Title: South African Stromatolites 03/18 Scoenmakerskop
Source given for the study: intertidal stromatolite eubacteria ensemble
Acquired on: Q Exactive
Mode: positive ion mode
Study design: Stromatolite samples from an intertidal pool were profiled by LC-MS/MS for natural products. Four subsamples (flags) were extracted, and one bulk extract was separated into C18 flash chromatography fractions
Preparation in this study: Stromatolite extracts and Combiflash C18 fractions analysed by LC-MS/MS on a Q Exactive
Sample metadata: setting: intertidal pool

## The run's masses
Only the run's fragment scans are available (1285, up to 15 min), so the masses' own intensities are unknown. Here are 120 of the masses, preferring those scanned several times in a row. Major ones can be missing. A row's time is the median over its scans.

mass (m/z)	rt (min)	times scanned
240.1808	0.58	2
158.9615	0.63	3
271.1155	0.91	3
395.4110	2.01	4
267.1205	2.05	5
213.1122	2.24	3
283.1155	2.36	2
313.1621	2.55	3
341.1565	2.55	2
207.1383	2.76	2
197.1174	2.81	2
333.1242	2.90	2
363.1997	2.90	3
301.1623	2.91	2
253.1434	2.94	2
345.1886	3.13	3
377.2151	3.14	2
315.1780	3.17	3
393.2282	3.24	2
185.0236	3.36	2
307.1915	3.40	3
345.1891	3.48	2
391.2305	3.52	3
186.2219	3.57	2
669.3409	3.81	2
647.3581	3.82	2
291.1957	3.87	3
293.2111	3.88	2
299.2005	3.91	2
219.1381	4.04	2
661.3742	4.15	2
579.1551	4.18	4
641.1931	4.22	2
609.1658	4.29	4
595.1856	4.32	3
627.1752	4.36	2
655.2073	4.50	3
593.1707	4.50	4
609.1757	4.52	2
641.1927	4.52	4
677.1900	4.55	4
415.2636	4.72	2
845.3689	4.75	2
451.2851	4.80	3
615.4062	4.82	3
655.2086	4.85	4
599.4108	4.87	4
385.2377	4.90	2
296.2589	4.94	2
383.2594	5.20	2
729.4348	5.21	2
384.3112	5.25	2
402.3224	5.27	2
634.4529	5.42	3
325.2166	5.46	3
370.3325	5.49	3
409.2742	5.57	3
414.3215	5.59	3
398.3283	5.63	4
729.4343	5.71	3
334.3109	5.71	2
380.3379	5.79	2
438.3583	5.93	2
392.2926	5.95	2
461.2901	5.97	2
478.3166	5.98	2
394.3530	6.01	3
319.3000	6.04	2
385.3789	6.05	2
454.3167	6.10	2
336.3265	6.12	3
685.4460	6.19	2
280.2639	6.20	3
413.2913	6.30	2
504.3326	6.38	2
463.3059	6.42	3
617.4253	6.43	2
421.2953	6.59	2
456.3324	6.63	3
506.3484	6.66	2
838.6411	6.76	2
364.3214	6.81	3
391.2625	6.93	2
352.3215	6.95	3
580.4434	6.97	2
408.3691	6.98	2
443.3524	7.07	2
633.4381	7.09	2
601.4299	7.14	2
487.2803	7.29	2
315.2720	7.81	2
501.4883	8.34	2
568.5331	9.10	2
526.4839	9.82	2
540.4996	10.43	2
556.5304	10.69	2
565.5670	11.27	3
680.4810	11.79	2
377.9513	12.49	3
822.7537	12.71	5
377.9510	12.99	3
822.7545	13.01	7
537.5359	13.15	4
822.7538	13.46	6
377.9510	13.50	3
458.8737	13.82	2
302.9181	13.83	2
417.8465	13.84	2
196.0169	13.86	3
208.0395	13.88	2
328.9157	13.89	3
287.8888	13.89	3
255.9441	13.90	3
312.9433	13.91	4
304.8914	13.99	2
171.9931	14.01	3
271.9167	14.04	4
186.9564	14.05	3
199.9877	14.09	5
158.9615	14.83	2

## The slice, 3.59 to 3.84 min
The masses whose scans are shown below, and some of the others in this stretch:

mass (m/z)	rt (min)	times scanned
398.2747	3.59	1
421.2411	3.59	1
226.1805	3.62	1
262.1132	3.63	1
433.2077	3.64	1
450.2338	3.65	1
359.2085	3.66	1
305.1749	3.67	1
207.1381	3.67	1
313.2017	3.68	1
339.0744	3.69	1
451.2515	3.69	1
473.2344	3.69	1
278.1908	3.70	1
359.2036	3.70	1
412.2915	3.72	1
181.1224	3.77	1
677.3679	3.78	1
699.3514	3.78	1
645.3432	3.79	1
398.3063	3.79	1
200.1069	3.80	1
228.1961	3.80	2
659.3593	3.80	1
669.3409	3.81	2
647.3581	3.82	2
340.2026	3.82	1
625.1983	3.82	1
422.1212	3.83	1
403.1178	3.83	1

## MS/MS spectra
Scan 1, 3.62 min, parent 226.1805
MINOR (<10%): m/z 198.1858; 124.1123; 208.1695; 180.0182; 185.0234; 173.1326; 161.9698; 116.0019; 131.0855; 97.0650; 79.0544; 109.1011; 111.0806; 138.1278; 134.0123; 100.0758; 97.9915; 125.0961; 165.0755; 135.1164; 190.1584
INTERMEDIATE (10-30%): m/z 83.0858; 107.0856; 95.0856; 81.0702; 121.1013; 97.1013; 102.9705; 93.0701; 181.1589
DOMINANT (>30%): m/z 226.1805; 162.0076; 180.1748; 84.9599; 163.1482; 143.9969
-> Best ion formula, uncertain: C13H24NO2+.
Peak formulas, by exact mass:
  79.0544 C6H7+ loss of C7H17NO2
  81.0702 C6H9+ loss of C7H15NO2
  83.0858 C6H11+ loss of C7H13NO2
  93.0701 C7H9+ loss of C6H15NO2
  95.0856 C7H11+ loss of C6H13NO2
  97.0650 C6H9O+ loss of C7H15NO
  97.1013 C7H13+ loss of C6H11NO2
  100.0758 C5H10NO+ loss of C8H14O
  107.0856 C8H11+ loss of C5H13NO2
  109.1011 C8H13+ loss of C5H11NO2
  111.0806 C7H11O+ loss of C6H13NO
  121.1013 C9H13+ loss of C4H11NO2
  124.1123 C8H14N+ loss of C5H10O2
  125.0961 C8H13O+ loss of C5H11NO
  131.0855 C10H11+
  135.1164 C10H15+ loss of C3H9NO2
  138.1278 C9H16N+ loss of C4H8O2
  163.1482 C12H19+ loss of CH5NO2
  173.1326 C13H17+ loss of 2 H2O + NH3
  180.1748 C12H22N+ loss of CH2O2
  181.1589 C12H21O+ loss of CH3NO
  190.1584 C13H20N+ loss of 2 H2O
  198.1858 C12H24NO+ loss of CO
  208.1695 C13H22NO+ loss of H2O
  226.1805 C13H24NO2+ precursor

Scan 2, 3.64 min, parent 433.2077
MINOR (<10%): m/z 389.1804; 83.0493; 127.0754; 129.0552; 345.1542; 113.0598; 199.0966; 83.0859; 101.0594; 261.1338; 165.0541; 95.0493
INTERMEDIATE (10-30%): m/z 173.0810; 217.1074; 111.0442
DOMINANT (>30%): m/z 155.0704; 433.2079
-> The ion is C20H33O10+. Likely class: Carboxylic acids and derivatives.
Peak formulas, by exact mass:
  83.0493 C5H7O+
  111.0442 C6H7O2+
  127.0754 C7H11O2+
  129.0552 C6H9O3+
  155.0704 C8H11O3+
  173.0810 C8H13O4+
  217.1074 C10H17O5+
  389.1804 C18H29O9+ loss of C2H4O
  433.2079 C20H33O10+ precursor

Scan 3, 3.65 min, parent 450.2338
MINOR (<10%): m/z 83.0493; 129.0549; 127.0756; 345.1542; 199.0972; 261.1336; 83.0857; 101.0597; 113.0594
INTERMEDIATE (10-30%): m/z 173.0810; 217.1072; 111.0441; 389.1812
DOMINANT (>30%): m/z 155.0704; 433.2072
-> Likely 1,4,7,14,17,20-hexaoxacyclohexacosane-8,13,21,26-tetrone, O=C1CCCCC(=O)OCCOCCOC(=O)CCCCC(=O)OCCOCCO1 (C20H32O10, [M+NH4]+). Likely class: Carboxylic acids and derivatives.
Peak formulas, by exact mass:
  83.0493 C5H7O+
  111.0441 C6H7O2+
  155.0704 C8H11O3+
  173.0810 C8H13O4+
  217.1072 C10H17O5+
  389.1812 C18H29O9+ loss of C2H7NO
  433.2072 C20H33O10+ loss of NH3
Chance of each structure for C20H32O10 [M+NH4]+:
  1,4,7,14,17,20-hexaoxacyclohexacosane-8,13,21,26-tetrone, O=C1CCCCC(=O)OCCOCCOC(=O)CCCCC(=O)OCCOCCO1, p=0.73
  something else, p=0.27

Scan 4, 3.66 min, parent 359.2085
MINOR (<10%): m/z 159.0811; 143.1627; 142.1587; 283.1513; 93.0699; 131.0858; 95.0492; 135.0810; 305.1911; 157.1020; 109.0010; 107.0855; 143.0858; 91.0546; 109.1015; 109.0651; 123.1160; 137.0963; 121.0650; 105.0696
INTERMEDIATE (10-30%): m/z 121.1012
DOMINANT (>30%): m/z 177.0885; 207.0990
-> Small ions: 142.1587 C9H20N+, 121.1012 C9H13+, 93.0699 C7H9+. No formula scored well. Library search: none.

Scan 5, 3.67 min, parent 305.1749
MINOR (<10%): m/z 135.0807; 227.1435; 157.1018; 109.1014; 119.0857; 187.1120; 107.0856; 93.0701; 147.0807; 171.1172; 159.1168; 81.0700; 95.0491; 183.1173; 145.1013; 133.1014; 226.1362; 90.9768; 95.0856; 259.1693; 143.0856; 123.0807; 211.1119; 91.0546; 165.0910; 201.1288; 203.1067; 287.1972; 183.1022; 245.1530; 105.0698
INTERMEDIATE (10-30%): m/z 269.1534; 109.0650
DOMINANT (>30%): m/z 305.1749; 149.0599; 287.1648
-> The ion is C18H25O4+.
Peak formulas, by exact mass:
  81.0700 C6H9+
  91.0546 C7H7+
  93.0701 C7H9+
  95.0491 C6H7O+
  95.0856 C7H11+
  105.0698 C8H9+
  107.0856 C8H11+ loss of C10H14O4
  109.0650 C7H9O+ loss of C11H16O3
  109.1014 C8H13+ loss of C10H12O4
  119.0857 C9H11+ loss of C9H14O4
  123.0807 C8H11O+ loss of C10H14O3
  133.1014 C10H13+ loss of C8H12O4
  135.0807 C9H11O+ loss of C9H14O3
  143.0856 C11H11+ loss of C7H14O4
  145.1013 C11H13+ loss of C7H12O4
  147.0807 C10H11O+ loss of C8H14O3
  149.0599 C9H9O2+ loss of C9H16O2
  157.1018 C12H13+ loss of C6H12O4
  159.1168 C12H15+ loss of C6H10O4
  165.0910 C10H13O2+ loss of C8H12O2
  171.1172 C13H15+ loss of C5H10O4
  183.1022 C10H15O3+ loss of C8H10O
  183.1173 C14H15+ loss of C4H10O4
  187.1120 C13H15O+ loss of C5H10O3
  203.1067 C13H15O2+ loss of C5H10O2
  211.1119 C15H15O+
  227.1435 C16H19O+ loss of C2H6O3
  245.1530 C16H21O2+ loss of C2H4O2
  259.1693 C17H23O2+ loss of CH2O2
  269.1534 C18H21O2+ loss of 2 H2O
  287.1648 C18H23O3+ loss of H2O
  305.1749 C18H25O4+ precursor

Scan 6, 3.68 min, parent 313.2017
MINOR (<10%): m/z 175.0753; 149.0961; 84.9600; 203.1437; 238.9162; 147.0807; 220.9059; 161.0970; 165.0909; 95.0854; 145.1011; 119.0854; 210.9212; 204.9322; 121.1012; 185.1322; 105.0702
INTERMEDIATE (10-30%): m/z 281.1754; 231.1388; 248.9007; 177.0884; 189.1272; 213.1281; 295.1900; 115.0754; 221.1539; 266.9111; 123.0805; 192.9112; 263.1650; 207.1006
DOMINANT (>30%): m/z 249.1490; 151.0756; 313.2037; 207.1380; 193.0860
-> Ion C17H29O5+, likely [M+H]+ of C17H28O5; structure open.
Peak formulas, by exact mass:
  95.0854 C7H11+
  105.0702 C8H9+
  115.0754 C6H11O2+ loss of C11H18O3
  119.0854 C9H11+ loss of C8H18O5
  121.1012 C9H13+ loss of C8H16O5
  123.0805 C8H11O+ loss of C9H18O4
  145.1011 C11H13+
  147.0807 C10H11O+
  149.0961 C10H13O+ loss of C7H16O4
  151.0756 C9H11O2+ loss of C8H18O3
  161.0970 C11H13O+
  165.0909 C10H13O2+ loss of C7H16O3
  185.1322 C14H17+
  203.1437 C14H19O+
  207.1380 C13H19O2+ loss of C4H10O3
  213.1281 C15H17O+
  221.1539 C14H21O2+ loss of C3H8O3
  231.1388 C15H19O2+
  249.1490 C15H21O3+
  263.1650 C16H23O3+
  281.1754 C16H25O4+ loss of CH4O
  295.1900 C17H27O4+ loss of H2O
  313.2037 C17H29O5+ precursor
Chance of each structure for C17H28O5 [M+H]+:
  Arteether, CCOC1OC2OC3(C)CCC4C(C)CCC(C1C)C24OO3, p=0.11
  methyl 9-(2-methoxy-3,4-dimethyl-5-oxofuran-2-yl)nonanoate, COC(=O)CCCCCCCCC1(OC)OC(=O)C(C)=C1C, p=0.10
  something else, p=0.79

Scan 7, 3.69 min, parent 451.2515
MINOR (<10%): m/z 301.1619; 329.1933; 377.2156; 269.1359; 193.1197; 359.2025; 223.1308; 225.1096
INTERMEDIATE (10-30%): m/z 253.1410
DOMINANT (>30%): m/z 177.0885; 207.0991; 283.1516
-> No formula scored well. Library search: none.

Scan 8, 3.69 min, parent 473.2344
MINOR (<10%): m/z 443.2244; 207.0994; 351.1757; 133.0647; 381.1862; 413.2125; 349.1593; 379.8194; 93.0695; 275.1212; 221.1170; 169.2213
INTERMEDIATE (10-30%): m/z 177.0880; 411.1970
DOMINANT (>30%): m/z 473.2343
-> Mass differences fit CH2O to 443.2244, C2H4O2 to 413.2125. Small ions: 93.0695 C7H9+. No formula scored well. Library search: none.

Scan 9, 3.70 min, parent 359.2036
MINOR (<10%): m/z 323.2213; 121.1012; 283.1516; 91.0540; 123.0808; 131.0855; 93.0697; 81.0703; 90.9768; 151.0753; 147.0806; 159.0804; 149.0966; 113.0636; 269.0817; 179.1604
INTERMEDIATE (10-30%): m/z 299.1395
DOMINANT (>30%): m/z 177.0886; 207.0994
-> Tentatively COCN(CO)c1nc(N(COC)COC)nc(N(COC)COC)n1 or a related isomer (C14H28N6O6, [M+H-H2O]+).
Peak formulas, by exact mass:
  81.0703 C6H9+
  91.0540 C7H7+
  93.0697 C7H9+
  121.1012 C9H13+
  123.0808 C8H11O+
  131.0855 C10H11+
  147.0806 C10H11O+
  149.0966 C10H13O+
  151.0753 C9H11O2+
  177.0886 C7H9N6+
  283.1516 C11H19N6O3+ loss of C3H8O2
Chance of each structure for C14H28N6O6 [M+H-H2O]+:
  COCN(CO)c1nc(N(COC)COC)nc(N(COC)COC)n1, p=0.34
  something else, p=0.66

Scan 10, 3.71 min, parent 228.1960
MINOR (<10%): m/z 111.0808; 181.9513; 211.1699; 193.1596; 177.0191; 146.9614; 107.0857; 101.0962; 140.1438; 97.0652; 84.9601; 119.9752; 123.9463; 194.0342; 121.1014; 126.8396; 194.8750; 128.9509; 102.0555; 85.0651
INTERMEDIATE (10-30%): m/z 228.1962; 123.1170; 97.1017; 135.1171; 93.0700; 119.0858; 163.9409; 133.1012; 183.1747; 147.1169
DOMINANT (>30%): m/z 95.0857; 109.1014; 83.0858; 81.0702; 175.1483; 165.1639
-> The ion is C13H26NO2+. Likely class: Fatty Acyls.
Peak formulas, by exact mass:
  81.0702 C6H9+ loss of C7H17NO2
  83.0858 C6H11+ loss of C7H15NO2
  93.0700 C7H9+
  95.0857 C7H11+ loss of C6H15NO2
  97.0652 C6H9O+ loss of C7H17NO
  97.1017 C7H13+ loss of C6H13NO2
  101.0962 C6H13O+ loss of C7H13NO
  107.0857 C8H11+
  109.1014 C8H13+ loss of C5H13NO2
  111.0808 C7H11O+ loss of C6H15NO
  119.0858 C9H11+
  121.1014 C9H13+
  123.1170 C9H15+ loss of C4H11NO2
  133.1012 C10H13+
  135.1171 C10H15+
  140.1438 C9H18N+ loss of C4H8O2
  147.1169 C11H15+
  165.1639 C12H21+ loss of CH5NO2
  175.1483 C13H19+ loss of 2 H2O + NH3
  183.1747 C12H23O+ loss of CH3NO
  193.1596 C13H21O+ loss of H2O + NH3
  211.1699 C13H23O2+ loss of NH3
  228.1962 C13H26NO2+ precursor

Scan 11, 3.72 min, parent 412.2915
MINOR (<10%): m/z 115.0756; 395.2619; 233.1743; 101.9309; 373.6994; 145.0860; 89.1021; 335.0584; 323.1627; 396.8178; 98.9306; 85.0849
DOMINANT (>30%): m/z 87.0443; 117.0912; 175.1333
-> Ion C19H42NO8+, likely [M+NH4]+ of C19H38O8; structure open.
Peak formulas, by exact mass:
  87.0443 C4H7O2+
  115.0756 C6H11O2+
  117.0912 C6H13O2+
  145.0860 C7H13O3+
  175.1333 C9H19O3+
  233.1743 C12H25O4+ loss of C7H17NO4
Chance of each structure for C19H38O8 [M+NH4]+:
  CC(O)COC(C)COC(C)COC(C)COC(C)COC(C)COC=O (in silico), p=0.14
  CC(COC(C)COC(C)COC(C)COC(C)COC(C)CO)OC=O (in silico), p=0.06
  something else, p=0.80

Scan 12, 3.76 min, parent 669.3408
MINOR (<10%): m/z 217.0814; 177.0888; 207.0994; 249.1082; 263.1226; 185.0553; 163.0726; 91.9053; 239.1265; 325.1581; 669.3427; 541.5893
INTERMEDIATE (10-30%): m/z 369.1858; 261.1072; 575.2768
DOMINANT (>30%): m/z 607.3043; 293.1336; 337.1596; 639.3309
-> Best ion formula, uncertain: C24H46N12NaO9+.
Peak formulas, by exact mass:
  639.3309 C23H44N12NaO8+ loss of CH2O
  669.3427 C24H46N12NaO9+ precursor
Chance of each structure for C24H46N12O9 [M+Na]+:
  COCN(COC)c1nc(NCOCNc2nc(N(COC)COC)nc(N(COC)COC)n2)nc(N(COC)COC)n1, p=0.18
  something else, p=0.82

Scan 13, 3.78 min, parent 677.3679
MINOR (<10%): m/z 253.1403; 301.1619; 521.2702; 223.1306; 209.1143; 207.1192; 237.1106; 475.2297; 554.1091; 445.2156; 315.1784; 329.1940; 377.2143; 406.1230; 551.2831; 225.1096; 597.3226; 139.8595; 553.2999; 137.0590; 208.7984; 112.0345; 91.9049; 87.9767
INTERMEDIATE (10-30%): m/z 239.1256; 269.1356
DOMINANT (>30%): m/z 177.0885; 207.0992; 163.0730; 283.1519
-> Candidate ion formulas, none certain: C38H54NaO9+ 0.11. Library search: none.

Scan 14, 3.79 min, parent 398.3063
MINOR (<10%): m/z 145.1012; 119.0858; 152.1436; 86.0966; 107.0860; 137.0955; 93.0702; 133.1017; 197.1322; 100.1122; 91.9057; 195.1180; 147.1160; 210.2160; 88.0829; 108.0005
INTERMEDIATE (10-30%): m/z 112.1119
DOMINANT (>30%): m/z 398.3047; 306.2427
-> Best ion formula, uncertain: C26H40NO2+.
Peak formulas, by exact mass:
  86.0966 C5H12N+
  93.0702 C7H9+
  100.1122 C6H14N+
  107.0860 C8H11+
  112.1119 C7H14N+
  119.0858 C9H11+
  133.1017 C10H13+
  137.0955 C9H13O+
  145.1012 C11H13+
  152.1436 C10H18N+
  195.1180 C15H15+
  197.1322 C15H17+
  306.2427 C19H32NO2+ loss of C7H8
  398.3047 C26H40NO2+ precursor

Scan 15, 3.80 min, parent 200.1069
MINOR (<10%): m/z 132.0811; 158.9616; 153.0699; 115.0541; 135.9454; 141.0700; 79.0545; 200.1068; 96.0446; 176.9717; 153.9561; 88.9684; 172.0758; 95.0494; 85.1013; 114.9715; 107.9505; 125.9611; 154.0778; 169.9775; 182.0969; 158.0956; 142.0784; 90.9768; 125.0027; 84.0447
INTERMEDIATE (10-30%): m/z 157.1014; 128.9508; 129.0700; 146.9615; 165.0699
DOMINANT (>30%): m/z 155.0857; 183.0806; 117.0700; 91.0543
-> The ion is C13H14NO+.
Peak formulas, by exact mass:
  79.0545 C6H7+ loss of C7H7NO
  91.0543 C7H7+ loss of C6H7NO
  96.0446 C5H6NO+ loss of C8H8
  115.0541 C9H7+ loss of C4H7NO
  117.0700 C9H9+ loss of C4H5NO
  129.0700 C10H9+ loss of C3H5NO
  132.0811 C9H10N+ loss of C4H4O
  141.0700 C11H9+ loss of C2H5NO
  153.0699 C12H9+ loss of CH5NO
  155.0857 C12H11+ loss of CH3NO
  157.1014 C12H13+ loss of HNCO
  165.0699 C13H9+ loss of H2O + NH3
  172.0758 C11H10NO+ loss of C2H4
  183.0806 C13H11O+ loss of NH3
  200.1068 C13H14NO+ precursor

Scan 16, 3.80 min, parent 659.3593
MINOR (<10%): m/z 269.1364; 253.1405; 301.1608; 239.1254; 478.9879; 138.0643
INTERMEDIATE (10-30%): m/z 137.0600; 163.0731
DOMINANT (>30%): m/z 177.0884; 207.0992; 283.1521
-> Candidate ion formulas, none certain: C35H56NaO8S+ 0.09. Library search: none.

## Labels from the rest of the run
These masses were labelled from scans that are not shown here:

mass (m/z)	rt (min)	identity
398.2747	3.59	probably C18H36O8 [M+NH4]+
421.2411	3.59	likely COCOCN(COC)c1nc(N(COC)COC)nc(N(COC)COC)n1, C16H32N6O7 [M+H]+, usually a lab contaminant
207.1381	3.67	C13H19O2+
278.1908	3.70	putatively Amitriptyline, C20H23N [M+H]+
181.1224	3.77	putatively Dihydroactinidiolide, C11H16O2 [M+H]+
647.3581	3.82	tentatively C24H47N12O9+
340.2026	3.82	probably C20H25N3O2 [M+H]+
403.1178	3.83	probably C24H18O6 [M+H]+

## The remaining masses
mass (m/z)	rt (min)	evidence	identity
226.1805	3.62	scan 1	tentatively C13H24NO2+
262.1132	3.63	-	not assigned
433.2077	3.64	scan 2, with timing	probably [M+H]+ of the molecule that gives 450.2338 (C20H32O10), usually a lab contaminant
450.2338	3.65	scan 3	likely 1,4,7,14,17,20-hexaoxacyclohexacosane-8,13,21,26-tetrone, C20H32O10 [M+NH4]+, usually a lab contaminant
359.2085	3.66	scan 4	not assigned
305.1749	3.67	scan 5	C18H25O4+
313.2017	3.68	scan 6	probably C17H28O5 [M+H]+
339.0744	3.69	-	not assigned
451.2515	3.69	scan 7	not assigned
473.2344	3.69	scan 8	not assigned
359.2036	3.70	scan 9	tentatively COCN(CO)c1nc(N(COC)COC)nc(N(COC)COC)n1 or an isomer, C14H28N6O6 [M+H-H2O]+, usually a lab contaminant
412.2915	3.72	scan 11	probably C19H38O8 [M+NH4]+
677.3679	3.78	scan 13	not assigned
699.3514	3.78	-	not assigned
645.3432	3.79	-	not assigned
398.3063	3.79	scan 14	tentatively C26H40NO2+
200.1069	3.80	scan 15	C13H14NO+
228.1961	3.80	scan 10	C13H26NO2+
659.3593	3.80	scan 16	not assigned
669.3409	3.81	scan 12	tentatively C24H46N12NaO9+
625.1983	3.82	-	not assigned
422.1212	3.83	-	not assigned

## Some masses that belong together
- At 3.65 min, 2 masses probably come from one molecule, likely 1,4,7,14,17,20-hexaoxacyclohexacosane-8,13,21,26-tetrone (C20H32O10), usually a lab contaminant: 450.2338 [M+NH4]+ and 433.2077 [M+H]+.